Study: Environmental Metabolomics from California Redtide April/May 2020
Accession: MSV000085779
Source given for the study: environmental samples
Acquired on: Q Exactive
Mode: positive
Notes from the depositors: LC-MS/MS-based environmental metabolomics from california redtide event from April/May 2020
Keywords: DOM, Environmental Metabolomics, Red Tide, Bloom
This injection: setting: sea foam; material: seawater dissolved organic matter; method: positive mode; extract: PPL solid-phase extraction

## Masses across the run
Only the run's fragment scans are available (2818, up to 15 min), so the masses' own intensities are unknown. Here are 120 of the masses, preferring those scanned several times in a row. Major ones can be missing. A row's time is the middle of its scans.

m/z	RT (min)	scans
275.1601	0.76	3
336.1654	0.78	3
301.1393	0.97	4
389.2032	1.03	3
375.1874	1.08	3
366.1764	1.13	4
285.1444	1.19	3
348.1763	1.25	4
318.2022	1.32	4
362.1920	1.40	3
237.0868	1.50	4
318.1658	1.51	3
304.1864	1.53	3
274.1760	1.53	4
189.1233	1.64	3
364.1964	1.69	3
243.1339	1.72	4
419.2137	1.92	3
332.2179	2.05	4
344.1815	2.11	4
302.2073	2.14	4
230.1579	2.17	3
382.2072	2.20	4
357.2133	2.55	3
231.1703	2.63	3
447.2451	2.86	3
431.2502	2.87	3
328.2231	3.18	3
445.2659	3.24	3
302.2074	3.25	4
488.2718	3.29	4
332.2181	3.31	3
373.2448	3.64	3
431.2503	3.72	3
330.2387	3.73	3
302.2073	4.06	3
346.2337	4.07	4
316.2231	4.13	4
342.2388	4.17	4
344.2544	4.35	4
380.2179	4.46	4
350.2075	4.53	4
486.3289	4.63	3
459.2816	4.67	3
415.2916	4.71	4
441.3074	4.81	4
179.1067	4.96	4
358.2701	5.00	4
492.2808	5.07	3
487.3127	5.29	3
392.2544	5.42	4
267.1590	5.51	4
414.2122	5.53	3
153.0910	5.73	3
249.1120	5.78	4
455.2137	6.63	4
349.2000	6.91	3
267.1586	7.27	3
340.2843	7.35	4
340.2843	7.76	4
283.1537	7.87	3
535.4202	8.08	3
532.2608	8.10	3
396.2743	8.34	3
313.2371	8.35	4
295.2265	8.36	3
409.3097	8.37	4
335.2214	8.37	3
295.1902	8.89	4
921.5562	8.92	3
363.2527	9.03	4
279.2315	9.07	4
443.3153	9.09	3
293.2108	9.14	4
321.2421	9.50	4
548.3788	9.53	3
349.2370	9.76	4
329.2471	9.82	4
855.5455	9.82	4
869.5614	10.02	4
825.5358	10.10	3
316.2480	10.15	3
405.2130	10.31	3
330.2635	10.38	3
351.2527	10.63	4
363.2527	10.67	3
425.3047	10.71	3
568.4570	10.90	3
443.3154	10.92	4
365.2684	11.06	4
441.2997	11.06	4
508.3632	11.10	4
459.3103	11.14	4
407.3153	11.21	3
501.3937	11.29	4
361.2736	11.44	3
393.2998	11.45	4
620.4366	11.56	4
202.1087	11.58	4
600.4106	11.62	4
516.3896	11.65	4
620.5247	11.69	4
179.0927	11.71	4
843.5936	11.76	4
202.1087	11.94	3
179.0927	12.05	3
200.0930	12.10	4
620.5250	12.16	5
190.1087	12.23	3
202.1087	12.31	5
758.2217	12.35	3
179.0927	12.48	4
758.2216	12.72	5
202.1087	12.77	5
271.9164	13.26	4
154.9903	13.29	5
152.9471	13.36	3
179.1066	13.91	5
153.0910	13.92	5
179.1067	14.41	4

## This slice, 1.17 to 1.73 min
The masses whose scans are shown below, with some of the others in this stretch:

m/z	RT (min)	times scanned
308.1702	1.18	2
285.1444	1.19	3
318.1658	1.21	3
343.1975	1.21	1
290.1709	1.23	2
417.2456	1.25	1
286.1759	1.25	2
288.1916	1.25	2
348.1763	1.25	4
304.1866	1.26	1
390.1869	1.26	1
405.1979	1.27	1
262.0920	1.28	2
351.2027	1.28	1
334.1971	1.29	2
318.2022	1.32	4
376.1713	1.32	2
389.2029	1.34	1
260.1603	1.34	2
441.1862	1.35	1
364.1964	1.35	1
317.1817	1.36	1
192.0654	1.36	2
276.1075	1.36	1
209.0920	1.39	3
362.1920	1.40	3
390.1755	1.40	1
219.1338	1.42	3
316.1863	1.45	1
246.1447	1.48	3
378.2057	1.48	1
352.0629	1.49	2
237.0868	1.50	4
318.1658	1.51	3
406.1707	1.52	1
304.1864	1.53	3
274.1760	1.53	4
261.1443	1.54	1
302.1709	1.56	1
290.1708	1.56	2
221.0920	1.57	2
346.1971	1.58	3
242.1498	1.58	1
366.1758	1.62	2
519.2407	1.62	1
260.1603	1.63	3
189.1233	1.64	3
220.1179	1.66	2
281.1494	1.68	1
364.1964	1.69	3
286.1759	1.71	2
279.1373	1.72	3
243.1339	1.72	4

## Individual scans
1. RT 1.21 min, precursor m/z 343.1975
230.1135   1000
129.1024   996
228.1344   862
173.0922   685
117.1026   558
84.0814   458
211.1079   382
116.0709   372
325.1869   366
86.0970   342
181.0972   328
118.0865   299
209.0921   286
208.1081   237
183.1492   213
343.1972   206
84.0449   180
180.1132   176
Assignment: Likely formula C15H26N4O5 ([M+H]+, ion C15H27N4O5+). Confidence 1.00.
Peak assignments: 343.1972 C15H27N4O5+ precursor; 325.1869 C15H25N4O4+ (loss of H2O); 230.1135 C9H16N3O4+; 228.1344 C10H18N3O3+; 211.1079 C10H15N2O3+; 209.0921 C10H13N2O3+; 208.1081 C10H14N3O2+; 183.1492 C10H19N2O+; 181.0972 C9H13N2O2+; 180.1132 C9H14N3O+; 173.0922 C7H13N2O3+; 129.1024 C6H13N2O+; 118.0865 C5H12NO2+; 117.1026 C5H13N2O+; 116.0709 C5H10NO2+; 86.0970 C5H12N+; 84.0814 C5H10N+; 84.0449 C4H6NO+

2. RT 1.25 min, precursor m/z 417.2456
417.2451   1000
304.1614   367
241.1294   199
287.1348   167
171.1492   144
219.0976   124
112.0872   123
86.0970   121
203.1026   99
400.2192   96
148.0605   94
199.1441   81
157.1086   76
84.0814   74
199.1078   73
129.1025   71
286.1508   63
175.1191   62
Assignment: Likely formula C17H32N6O6 ([M+H]+, ion C17H33N6O6+). Confidence 0.95.
Peak assignments: 417.2451 C17H33N6O6+ precursor; 400.2192 C17H30N5O6+ (loss of NH3); 304.1614 C11H22N5O5+; 287.1348 C11H19N4O5+; 286.1508 C11H20N5O4+; 241.1294 C10H17N4O3+; 219.0976 C8H15N2O5+; 203.1026 C8H15N2O4+; 199.1441 C10H19N2O2+; 199.1078 C9H15N2O3+; 175.1191 C6H15N4O2+; 171.1492 C9H19N2O+; 157.1086 C6H13N4O+; 148.0605 C5H10NO4+; 129.1025 C6H13N2O+; 112.0872 C5H10N3+; 86.0970 C5H12N+; 84.0814 C5H10N+

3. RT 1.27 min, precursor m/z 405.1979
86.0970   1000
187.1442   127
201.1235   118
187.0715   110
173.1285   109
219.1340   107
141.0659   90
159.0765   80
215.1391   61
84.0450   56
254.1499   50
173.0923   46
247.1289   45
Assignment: Likely formula C16H28N4O8 ([M+H]+, ion C16H29N4O8+). Confidence 0.88. Class: Polypeptides.
Peak assignments: 254.1499 C12H20N3O3+; 247.1289 C10H19N2O5+; 219.1340 C9H19N2O4+; 215.1391 C10H19N2O3+; 201.1235 C9H17N2O3+; 187.1442 C9H19N2O2+; 187.0715 C7H11N2O4+; 173.1285 C8H17N2O2+; 173.0923 C7H13N2O3+; 159.0765 C6H11N2O3+; 141.0659 C6H9N2O2+; 86.0970 C5H12N+; 84.0450 C4H6NO+

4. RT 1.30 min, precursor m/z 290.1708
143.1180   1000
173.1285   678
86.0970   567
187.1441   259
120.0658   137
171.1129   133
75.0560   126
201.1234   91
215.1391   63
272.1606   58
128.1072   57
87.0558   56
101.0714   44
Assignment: Likely formula C12H23N3O5 ([M+H]+, ion C12H24N3O5+). Confidence 0.96. Class: Carboxylic acids and derivatives.
Peak assignments: 272.1606 C12H22N3O4+ (loss of H2O); 215.1391 C10H19N2O3+ (loss of C2H5NO2); 201.1234 C9H17N2O3+ (loss of C3H7NO2); 187.1441 C9H19N2O2+; 173.1285 C8H17N2O2+; 171.1129 C8H15N2O2+; 143.1180 C7H15N2O+; 128.1072 C7H14NO+; 120.0658 C4H10NO3+; 101.0714 C4H9N2O+; 87.0558 C3H7N2O+; 86.0970 C5H12N+; 75.0560 C2H7N2O+
Candidates for C12H23N3O5 [M+H]+, with the chance of each: 8% Leu-Ser-Ala, CC(C)CC(N)C(=O)NC(CO)C(=O)NC(C)C(=O)O; 7% Ser-Leu-Ala, CC(C)CC(NC(=O)C(N)CO)C(=O)NC(C)C(=O)O; 6% Gly-Leu-Thr, CC(C)CC(NC(=O)CN)C(=O)NC(C(=O)O)C(C)O; 79% other

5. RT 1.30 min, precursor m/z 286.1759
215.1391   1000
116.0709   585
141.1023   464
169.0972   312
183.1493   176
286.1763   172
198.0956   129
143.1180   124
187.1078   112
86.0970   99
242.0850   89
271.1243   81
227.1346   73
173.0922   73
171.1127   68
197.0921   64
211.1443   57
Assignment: Likely formula C13H23N3O4 ([M+H]+, ion C13H24N3O4+). Confidence 0.99.
Peak assignments: 286.1763 C13H24N3O4+ precursor; 215.1391 C10H19N2O3+ (loss of C3H5NO); 211.1443 C11H19N2O2+ (loss of C2H5NO2); 197.0921 C9H13N2O3+ (loss of C4H11NO); 187.1078 C8H15N2O3+ (loss of C5H9NO); 183.1493 C10H19N2O+; 173.0922 C7H13N2O3+; 171.1127 C8H15N2O2+; 169.0972 C8H13N2O2+; 143.1180 C7H15N2O+; 141.1023 C7H13N2O+; 116.0709 C5H10NO2+; 86.0970 C5H12N+

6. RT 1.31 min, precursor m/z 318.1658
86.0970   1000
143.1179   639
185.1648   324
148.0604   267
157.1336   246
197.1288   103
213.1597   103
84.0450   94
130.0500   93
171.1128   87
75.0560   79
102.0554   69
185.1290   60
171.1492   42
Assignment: Likely formula C13H23N3O6 ([M+H]+, ion C13H24N3O6+). Confidence 0.99. Class: Polypeptides.
Peak assignments: 213.1597 C11H21N2O2+; 197.1288 C10H17N2O2+; 185.1648 C10H21N2O+; 185.1290 C9H17N2O2+; 171.1492 C9H19N2O+; 171.1128 C8H15N2O2+; 157.1336 C8H17N2O+; 148.0604 C5H10NO4+; 143.1179 C7H15N2O+; 130.0500 C5H8NO3+; 102.0554 C4H8NO2+; 86.0970 C5H12N+; 84.0450 C4H6NO+; 75.0560 C2H7N2O+

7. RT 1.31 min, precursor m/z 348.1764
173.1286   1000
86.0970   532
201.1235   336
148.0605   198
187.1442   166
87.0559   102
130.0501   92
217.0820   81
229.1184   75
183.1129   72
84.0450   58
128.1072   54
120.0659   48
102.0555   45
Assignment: Likely formula C14H25N3O7 ([M+H]+, ion C14H26N3O7+). Confidence 1.00. Class: Polypeptides.
Peak assignments: 229.1184 C10H17N2O4+; 217.0820 C8H13N2O5+; 201.1235 C9H17N2O3+; 187.1442 C9H19N2O2+; 183.1129 C9H15N2O2+; 173.1286 C8H17N2O2+; 148.0605 C5H10NO4+; 130.0501 C5H8NO3+; 128.1072 C7H14NO+; 120.0659 C4H10NO3+; 102.0555 C4H8NO2+; 87.0559 C3H7N2O+; 86.0970 C5H12N+; 84.0450 C4H6NO+
Candidates for C14H25N3O7 [M+H]+, with the chance of each: 17% Leu-Ser-Glu, CC(C)CC(N)C(=O)NC(CO)C(=O)NC(CCC(=O)O)C(=O)O; 83% other

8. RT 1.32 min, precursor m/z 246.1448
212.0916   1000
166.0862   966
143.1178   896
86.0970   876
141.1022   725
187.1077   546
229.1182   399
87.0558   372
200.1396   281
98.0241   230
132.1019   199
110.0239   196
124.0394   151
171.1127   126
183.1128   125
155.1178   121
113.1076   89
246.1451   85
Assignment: Likely formula C10H19N3O4 ([M+H]+, ion C10H20N3O4+). Confidence 0.98. Class: Carboxylic acids and derivatives.
Peak assignments: 246.1451 C10H20N3O4+ precursor; 229.1182 C10H17N2O4+ (loss of NH3); 200.1396 C9H18N3O2+ (loss of CH2O2); 187.1077 C8H15N2O3+ (loss of C2H5NO); 183.1128 C9H15N2O2+ (loss of CH5NO2); 171.1127 C8H15N2O2+ (loss of C2H5NO2); 166.0862 C9H12NO2+; 155.1178 C8H15N2O+ (loss of C2H5NO3); 143.1178 C7H15N2O+; 141.1022 C7H13N2O+; 132.1019 C6H14NO2+; 124.0394 C6H6NO2+; 113.1076 C6H13N2+; 110.0239 C5H4NO2+; 98.0241 C4H4NO2+; 87.0558 C3H7N2O+; 86.0970 C5H12N+

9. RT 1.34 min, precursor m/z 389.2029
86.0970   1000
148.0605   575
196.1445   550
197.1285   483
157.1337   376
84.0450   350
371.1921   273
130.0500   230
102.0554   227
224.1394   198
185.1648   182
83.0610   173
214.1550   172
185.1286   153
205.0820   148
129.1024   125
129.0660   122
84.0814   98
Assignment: Likely formula C16H28N4O7 ([M+H]+, ion C16H29N4O7+). Confidence 0.97. Class: Polypeptides.
Peak assignments: 371.1921 C16H27N4O6+ (loss of H2O); 224.1394 C11H18N3O2+; 214.1550 C10H20N3O2+; 205.0820 C7H13N2O5+; 197.1285 C10H17N2O2+; 196.1445 C10H18N3O+; 185.1648 C10H21N2O+; 185.1286 C9H17N2O2+; 157.1337 C8H17N2O+; 148.0605 C5H10NO4+; 130.0500 C5H8NO3+; 129.1024 C6H13N2O+; 129.0660 C5H9N2O2+; 102.0554 C4H8NO2+; 86.0970 C5H12N+; 84.0814 C5H10N+; 84.0450 C4H6NO+; 83.0610 C4H7N2+

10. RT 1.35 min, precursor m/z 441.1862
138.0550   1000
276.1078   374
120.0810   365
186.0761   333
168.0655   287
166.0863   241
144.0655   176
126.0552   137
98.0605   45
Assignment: Likely formula C20H28N2O9 ([M+H]+, ion C20H29N2O9+). Confidence 1.00.
Peak assignments: 276.1078 C11H18NO7+; 186.0761 C8H12NO4+; 168.0655 C8H10NO3+; 166.0863 C9H12NO2+; 144.0655 C6H10NO3+; 138.0550 C7H8NO2+; 126.0552 C6H8NO2+; 120.0810 C8H10N+; 98.0605 C5H8NO+

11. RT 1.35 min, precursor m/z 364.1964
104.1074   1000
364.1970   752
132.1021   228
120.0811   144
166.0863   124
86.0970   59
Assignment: Precursor ion composition C16H30NO8+; no structure assigned.
Peak assignments: 364.1970 C16H30NO8+ precursor; 166.0863 C9H12NO2+

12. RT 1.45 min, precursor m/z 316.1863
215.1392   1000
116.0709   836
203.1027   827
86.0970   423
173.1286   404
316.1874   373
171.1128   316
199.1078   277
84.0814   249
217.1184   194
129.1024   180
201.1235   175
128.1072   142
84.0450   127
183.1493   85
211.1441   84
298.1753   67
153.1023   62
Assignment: [M+H]+ of C14H25N3O5; a weak lead is Ile-Pro-Ser, CCC(C)C(N)C(=O)N1CCCC1C(=O)NC(CO)C(=O)O or something close to it. Confidence 0.51.
Peak assignments: 316.1874 C14H26N3O5+ precursor; 217.1184 C9H17N2O4+ (loss of C5H9NO); 215.1392 C10H19N2O3+; 211.1441 C11H19N2O2+; 203.1027 C8H15N2O4+; 201.1235 C9H17N2O3+; 199.1078 C9H15N2O3+; 183.1493 C10H19N2O+; 173.1286 C8H17N2O2+; 171.1128 C8H15N2O2+; 153.1023 C8H13N2O+; 129.1024 C6H13N2O+; 128.1072 C7H14NO+; 116.0709 C5H10NO2+; 86.0970 C5H12N+; 84.0814 C5H10N+; 84.0450 C4H6NO+
Candidates for C14H25N3O5 [M+H]+, with the chance of each: 13% Ile-Pro-Ser, CCC(C)C(N)C(=O)N1CCCC1C(=O)NC(CO)C(=O)O; 6% Leu-Pro-Ser, CC(C)CC(N)C(=O)N1CCCC1C(=O)NC(CO)C(=O)O; 81% other

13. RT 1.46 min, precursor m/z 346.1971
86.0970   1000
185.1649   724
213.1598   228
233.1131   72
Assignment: Likely formula C15H27N3O6 ([M+H]+, ion C15H28N3O6+). Confidence 1.00. Class: Polypeptides.
Peak assignments: 233.1131 C9H17N2O5+; 213.1598 C11H21N2O2+; 185.1649 C10H21N2O+; 86.0970 C5H12N+

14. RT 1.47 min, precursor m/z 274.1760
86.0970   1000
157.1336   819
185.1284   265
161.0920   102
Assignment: Likely formula C12H23N3O4 ([M+H]+, ion C12H24N3O4+). Confidence 0.99. Class: Polypeptides.
Peak assignments: 185.1284 C9H17N2O2+ (loss of C3H7NO2); 161.0920 C6H13N2O3+; 157.1336 C8H17N2O+; 86.0970 C5H12N+
Candidates for C12H23N3O4 [M+H]+, with the chance of each: 13% Ile-Ala-Ala, CCC(C)C(N)C(=O)NC(C)C(=O)NC(C)C(=O)O; 7% Leu-Ala-Ala, CC(C)CC(N)C(=O)NC(C)C(=O)NC(C)C(=O)O; 5% Ala-Ile-Ala, CCC(C)C(NC(=O)C(C)N)C(=O)NC(C)C(=O)O; 3% Ala-Leu-Ala, CC(C)CC(NC(=O)C(C)N)C(=O)NC(C)C(=O)O; 72% other

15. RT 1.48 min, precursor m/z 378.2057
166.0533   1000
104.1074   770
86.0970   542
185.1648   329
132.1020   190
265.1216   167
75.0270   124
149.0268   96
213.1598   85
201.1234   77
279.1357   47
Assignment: Likely formula C16H31N3O5S ([M+H]+, ion C16H32N3O5S+). Confidence 0.83. Class: Polypeptides.
Peak assignments: 265.1216 C10H21N2O4S+; 213.1598 C11H21N2O2+; 201.1234 C9H17N2O3+; 185.1648 C10H21N2O+; 166.0533 C5H12NO3S+; 149.0268 C5H9O3S+; 132.1020 C6H14NO2+; 104.1074 C5H14NO+; 86.0970 C5H12N+; 75.0270 C3H7S+
Candidates for C16H31N3O5S [M+H]+, with the chance of each: 12% CC(C)CC(N)C(=O)NC(C(=O)NC(CCS(C)=O)C(=O)O)C(C)C (in silico); 7% CCC(C)C(N)C(=O)NC(C(=O)NC(CCS(C)=O)C(=O)O)C(C)C (in silico); 81% other

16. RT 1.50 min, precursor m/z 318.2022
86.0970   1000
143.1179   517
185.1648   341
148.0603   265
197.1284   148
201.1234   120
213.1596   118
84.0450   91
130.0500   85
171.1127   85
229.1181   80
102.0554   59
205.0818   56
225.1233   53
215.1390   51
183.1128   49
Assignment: [M+H]+ of C14H27N3O5; a weak lead is Ile-Ser-Val, CCC(C)C(N)C(=O)NC(CO)C(=O)NC(C(=O)O)C(C)C or something close to it. Confidence 0.50. Class: Polypeptides.
Peak assignments: 229.1181 C10H17N2O4+ (loss of C4H11NO); 225.1233 C11H17N2O3+; 215.1390 C10H19N2O3+; 213.1596 C11H21N2O2+; 205.0818 C7H13N2O5+; 201.1234 C9H17N2O3+; 197.1284 C10H17N2O2+; 185.1648 C10H21N2O+; 183.1128 C9H15N2O2+; 171.1127 C8H15N2O2+; 148.0603 C5H10NO4+; 143.1179 C7H15N2O+; 130.0500 C5H8NO3+; 102.0554 C4H8NO2+; 86.0970 C5H12N+; 84.0450 C4H6NO+

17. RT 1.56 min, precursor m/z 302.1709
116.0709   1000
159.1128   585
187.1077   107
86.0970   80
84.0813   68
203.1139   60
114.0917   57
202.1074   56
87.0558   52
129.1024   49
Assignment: Likely Ser-Val-Pro, CC(C)C(NC(=O)C(N)CO)C(=O)N1CCCC1C(=O)O or a close isomer (C13H23N3O5, [M+H]+). Confidence 0.71. Class: Carboxylic acids and derivatives.
Peak assignments: 202.1074 C9H16NO4+; 187.1077 C8H15N2O3+; 159.1128 C7H15N2O2+; 129.1024 C6H13N2O+; 116.0709 C5H10NO2+; 114.0917 C6H12NO+; 87.0558 C3H7N2O+; 86.0970 C5H12N+; 84.0813 C5H10N+

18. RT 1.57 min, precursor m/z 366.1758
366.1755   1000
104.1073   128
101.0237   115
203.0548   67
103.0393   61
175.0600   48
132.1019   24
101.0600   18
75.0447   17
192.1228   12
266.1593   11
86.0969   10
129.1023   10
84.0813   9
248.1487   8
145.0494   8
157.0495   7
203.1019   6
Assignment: Best ion formula, uncertain: C15H28NO9+. Confidence 0.73.
Peak assignments: 366.1755 C15H28NO9+ precursor; 266.1593 C11H24NO6+; 248.1487 C11H22NO5+; 203.0548 C8H11O6+; 192.1228 C8H18NO4+; 175.0600 C7H11O5+; 157.0495 C7H9O4+; 145.0494 C6H9O4+; 132.1019 C6H14NO2+; 104.1073 C5H14NO+; 103.0393 C4H7O3+; 101.0600 C5H9O2+; 101.0237 C4H5O3+; 86.0969 C5H12N+; 84.0813 C5H10N+; 75.0447 C3H7O2+

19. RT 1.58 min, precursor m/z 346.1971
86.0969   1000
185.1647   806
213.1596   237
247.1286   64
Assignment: Likely formula C15H27N3O6 ([M+H]+, ion C15H28N3O6+). Confidence 1.00. Class: Polypeptides.
Peak assignments: 247.1286 C10H19N2O5+ (loss of C5H9NO); 213.1596 C11H21N2O2+; 185.1647 C10H21N2O+; 86.0969 C5H12N+

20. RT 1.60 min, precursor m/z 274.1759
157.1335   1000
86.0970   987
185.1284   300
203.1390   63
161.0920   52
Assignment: Likely formula C12H23N3O4 ([M+H]+, ion C12H24N3O4+). Confidence 0.99. Class: Polypeptides.
Peak assignments: 203.1390 C9H19N2O3+ (loss of C3H5NO); 185.1284 C9H17N2O2+ (loss of C3H7NO2); 161.0920 C6H13N2O3+; 157.1335 C8H17N2O+; 86.0970 C5H12N+
Candidates for C12H23N3O4 [M+H]+, with the chance of each: 13% Ile-Ala-Ala, CCC(C)C(N)C(=O)NC(C)C(=O)NC(C)C(=O)O; 7% Leu-Ala-Ala, CC(C)CC(N)C(=O)NC(C)C(=O)NC(C)C(=O)O; 5% Ala-Ile-Ala, CCC(C)C(NC(=O)C(C)N)C(=O)NC(C)C(=O)O; 3% Ala-Leu-Ala, CC(C)CC(NC(=O)C(C)N)C(=O)NC(C)C(=O)O; 72% other

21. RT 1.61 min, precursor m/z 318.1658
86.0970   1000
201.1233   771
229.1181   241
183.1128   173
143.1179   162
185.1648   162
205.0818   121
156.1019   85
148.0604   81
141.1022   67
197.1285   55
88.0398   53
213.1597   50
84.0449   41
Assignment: [M+H]+ of C13H23N3O6; a weak lead is Ile-Asp-Ala, CCC(C)C(N)C(=O)NC(CC(=O)O)C(=O)NC(C)C(=O)O or something close to it. Confidence 0.52. Class: Polypeptides.
Peak assignments: 229.1181 C10H17N2O4+ (loss of C3H7NO2); 213.1597 C11H21N2O2+; 205.0818 C7H13N2O5+; 201.1233 C9H17N2O3+; 197.1285 C10H17N2O2+; 185.1648 C10H21N2O+; 183.1128 C9H15N2O2+; 156.1019 C8H14NO2+; 148.0604 C5H10NO4+; 143.1179 C7H15N2O+; 141.1022 C7H13N2O+; 88.0398 C3H6NO2+; 86.0970 C5H12N+; 84.0449 C4H6NO+
Candidates for C13H23N3O6 [M+H]+, with the chance of each: 43% Ile-Asp-Ala, CCC(C)C(N)C(=O)NC(CC(=O)O)C(=O)NC(C)C(=O)O; 9% Leu-Asp-Ala, CC(C)CC(N)C(=O)NC(CC(=O)O)C(=O)NC(C)C(=O)O; 48% other

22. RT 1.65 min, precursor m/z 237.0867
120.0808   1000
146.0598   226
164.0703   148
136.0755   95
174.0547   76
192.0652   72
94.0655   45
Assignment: [M+H]+ of C11H12N2O4, probably Formylkynurenine, NC(CC(=O)c1ccccc1NC=O)C(=O)O. Confidence 0.81.
Peak assignments: 192.0652 C10H10NO3+ (loss of CH3NO); 174.0547 C10H8NO2+ (loss of CH5NO2); 164.0703 C9H10NO2+ (loss of C2H3NO2); 146.0598 C9H8NO+ (loss of C2H5NO3); 136.0755 C8H10NO+; 120.0808 C8H10N+; 94.0655 C6H8N+
Candidates for C11H12N2O4 [M+H]+, with the chance of each: 81% Formylkynurenine, NC(CC(=O)c1ccccc1NC=O)C(=O)O; 5% 4-(2-aminophenyl)-2-formamido-4-oxobutanoic acid, Nc1ccccc1C(=O)CC(NC=O)C(=O)O; 14% other

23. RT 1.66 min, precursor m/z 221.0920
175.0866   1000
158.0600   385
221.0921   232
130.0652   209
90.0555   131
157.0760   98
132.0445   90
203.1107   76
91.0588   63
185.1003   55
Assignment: Tentatively Oxindolylalanine, NC(CC1C(=O)Nc2ccccc21)C(=O)O (C11H12N2O3, [M+H]+). Confidence 0.63. Class: Indoles and derivatives.
Peak assignments: 221.0921 C11H13N2O3+ precursor; 175.0866 C10H11N2O+ (loss of CH2O2); 158.0600 C10H8NO+ (loss of CH5NO2); 157.0760 C10H9N2+ (loss of CH2O2 + H2O); 132.0445 C8H6NO+ (loss of C3H7NO2); 130.0652 C9H8N+ (loss of C2H5NO3); 90.0555 C3H8NO2+
Candidates for C11H12N2O3 [M+H]+, with the chance of each: 63% Oxindolylalanine, NC(CC1C(=O)Nc2ccccc21)C(=O)O; 4% O=C(O)C1CC2c3ccccc3NOC2N1; 4% 2-(3-amino-2-oxo-3,4-dihydro-1H-quinolin-4-yl)acetic acid, NC1C(=O)Nc2ccccc2C1CC(=O)O; 3% O=C(O)C1CC2(O)c3ccccc3NC2N1; 26% other

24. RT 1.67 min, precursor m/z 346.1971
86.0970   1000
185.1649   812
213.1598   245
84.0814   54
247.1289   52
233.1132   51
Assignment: Likely formula C15H27N3O6 ([M+H]+, ion C15H28N3O6+). Confidence 1.00. Class: Polypeptides.
Peak assignments: 247.1289 C10H19N2O5+ (loss of C5H9NO); 233.1132 C9H17N2O5+; 213.1598 C11H21N2O2+; 185.1649 C10H21N2O+; 86.0970 C5H12N+; 84.0814 C5H10N+

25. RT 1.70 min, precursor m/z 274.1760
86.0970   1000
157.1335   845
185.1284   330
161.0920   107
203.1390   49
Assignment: Likely formula C12H23N3O4 ([M+H]+, ion C12H24N3O4+). Confidence 0.99. Class: Polypeptides.
Peak assignments: 203.1390 C9H19N2O3+ (loss of C3H5NO); 185.1284 C9H17N2O2+ (loss of C3H7NO2); 161.0920 C6H13N2O3+; 157.1335 C8H17N2O+; 86.0970 C5H12N+
Candidates for C12H23N3O4 [M+H]+, with the chance of each: 13% Ile-Ala-Ala, CCC(C)C(N)C(=O)NC(C)C(=O)NC(C)C(=O)O; 7% Leu-Ala-Ala, CC(C)CC(N)C(=O)NC(C)C(=O)NC(C)C(=O)O; 5% Ala-Ile-Ala, CCC(C)C(NC(=O)C(C)N)C(=O)NC(C)C(=O)O; 3% Ala-Leu-Ala, CC(C)CC(NC(=O)C(C)N)C(=O)NC(C)C(=O)O; 72% other

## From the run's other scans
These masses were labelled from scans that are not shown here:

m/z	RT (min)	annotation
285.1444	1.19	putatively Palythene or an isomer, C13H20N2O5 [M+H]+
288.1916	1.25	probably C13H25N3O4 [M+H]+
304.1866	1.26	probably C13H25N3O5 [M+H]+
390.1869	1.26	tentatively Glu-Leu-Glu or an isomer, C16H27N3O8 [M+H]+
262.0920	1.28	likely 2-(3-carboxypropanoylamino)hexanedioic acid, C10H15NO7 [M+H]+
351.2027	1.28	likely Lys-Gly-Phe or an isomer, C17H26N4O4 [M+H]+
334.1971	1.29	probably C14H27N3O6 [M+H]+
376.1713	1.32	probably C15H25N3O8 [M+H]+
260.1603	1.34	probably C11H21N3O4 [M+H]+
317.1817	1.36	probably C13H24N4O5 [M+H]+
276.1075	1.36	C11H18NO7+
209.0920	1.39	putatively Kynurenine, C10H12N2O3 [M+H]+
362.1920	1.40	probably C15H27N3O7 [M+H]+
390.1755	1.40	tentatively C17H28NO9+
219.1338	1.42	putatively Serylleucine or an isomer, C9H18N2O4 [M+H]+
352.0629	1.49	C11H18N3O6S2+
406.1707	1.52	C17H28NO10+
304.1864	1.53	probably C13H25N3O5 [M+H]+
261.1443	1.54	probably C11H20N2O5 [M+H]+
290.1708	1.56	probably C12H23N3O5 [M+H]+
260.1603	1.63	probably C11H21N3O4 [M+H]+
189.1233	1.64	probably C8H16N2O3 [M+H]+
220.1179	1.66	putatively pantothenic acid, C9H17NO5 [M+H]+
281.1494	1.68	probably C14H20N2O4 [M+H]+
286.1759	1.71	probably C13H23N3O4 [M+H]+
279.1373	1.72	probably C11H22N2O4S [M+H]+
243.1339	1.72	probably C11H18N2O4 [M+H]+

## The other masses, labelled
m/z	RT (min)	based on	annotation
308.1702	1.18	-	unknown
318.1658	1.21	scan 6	probably C13H23N3O6 [M+H]+
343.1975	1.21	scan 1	probably C15H26N4O5 [M+H]+
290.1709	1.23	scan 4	probably C12H23N3O5 [M+H]+
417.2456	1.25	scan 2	probably C17H32N6O6 [M+H]+
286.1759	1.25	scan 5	probably C13H23N3O4 [M+H]+
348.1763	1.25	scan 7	probably C14H25N3O7 [M+H]+
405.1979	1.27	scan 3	probably C16H28N4O8 [M+H]+
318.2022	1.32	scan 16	tentatively Ile-Ser-Val or an isomer, C14H27N3O5 [M+H]+
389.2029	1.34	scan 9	probably C16H28N4O7 [M+H]+
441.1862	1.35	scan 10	probably C20H28N2O9 [M+H]+
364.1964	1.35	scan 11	C16H30NO8+
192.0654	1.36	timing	probably [M+H-NH3]+ of the molecule that gives 209.0920 (putatively Kynurenine)
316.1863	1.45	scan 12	tentatively Ile-Pro-Ser or an isomer, C14H25N3O5 [M+H]+
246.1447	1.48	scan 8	probably C10H19N3O4 [M+H]+
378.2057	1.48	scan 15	probably C16H31N3O5S [M+H]+
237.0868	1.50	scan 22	likely Formylkynurenine, C11H12N2O4 [M+H]+
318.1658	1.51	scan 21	tentatively Ile-Asp-Ala or an isomer, C13H23N3O6 [M+H]+
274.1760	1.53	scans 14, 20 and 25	probably C12H23N3O4 [M+H]+
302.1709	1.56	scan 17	likely Ser-Val-Pro or an isomer, C13H23N3O5 [M+H]+
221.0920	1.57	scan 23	tentatively Oxindolylalanine, C11H12N2O3 [M+H]+
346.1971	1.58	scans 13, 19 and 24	probably C15H27N3O6 [M+H]+
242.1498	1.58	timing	probably [M+H-H2O]+ of the molecule that gives 260.1603 (C11H21N3O4)
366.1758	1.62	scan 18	tentatively C15H28NO9+
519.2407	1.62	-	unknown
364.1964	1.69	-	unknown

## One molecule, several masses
- At 1.39 min, 2 masses probably come from one molecule, putatively Kynurenine (C10H12N2O3): 209.0920 [M+H]+ and 192.0654 [M+H-NH3]+.
- At 1.63 min, 2 masses probably come from one molecule, C11H21N3O4: 260.1603 [M+H]+ and 242.1498 [M+H-H2O]+.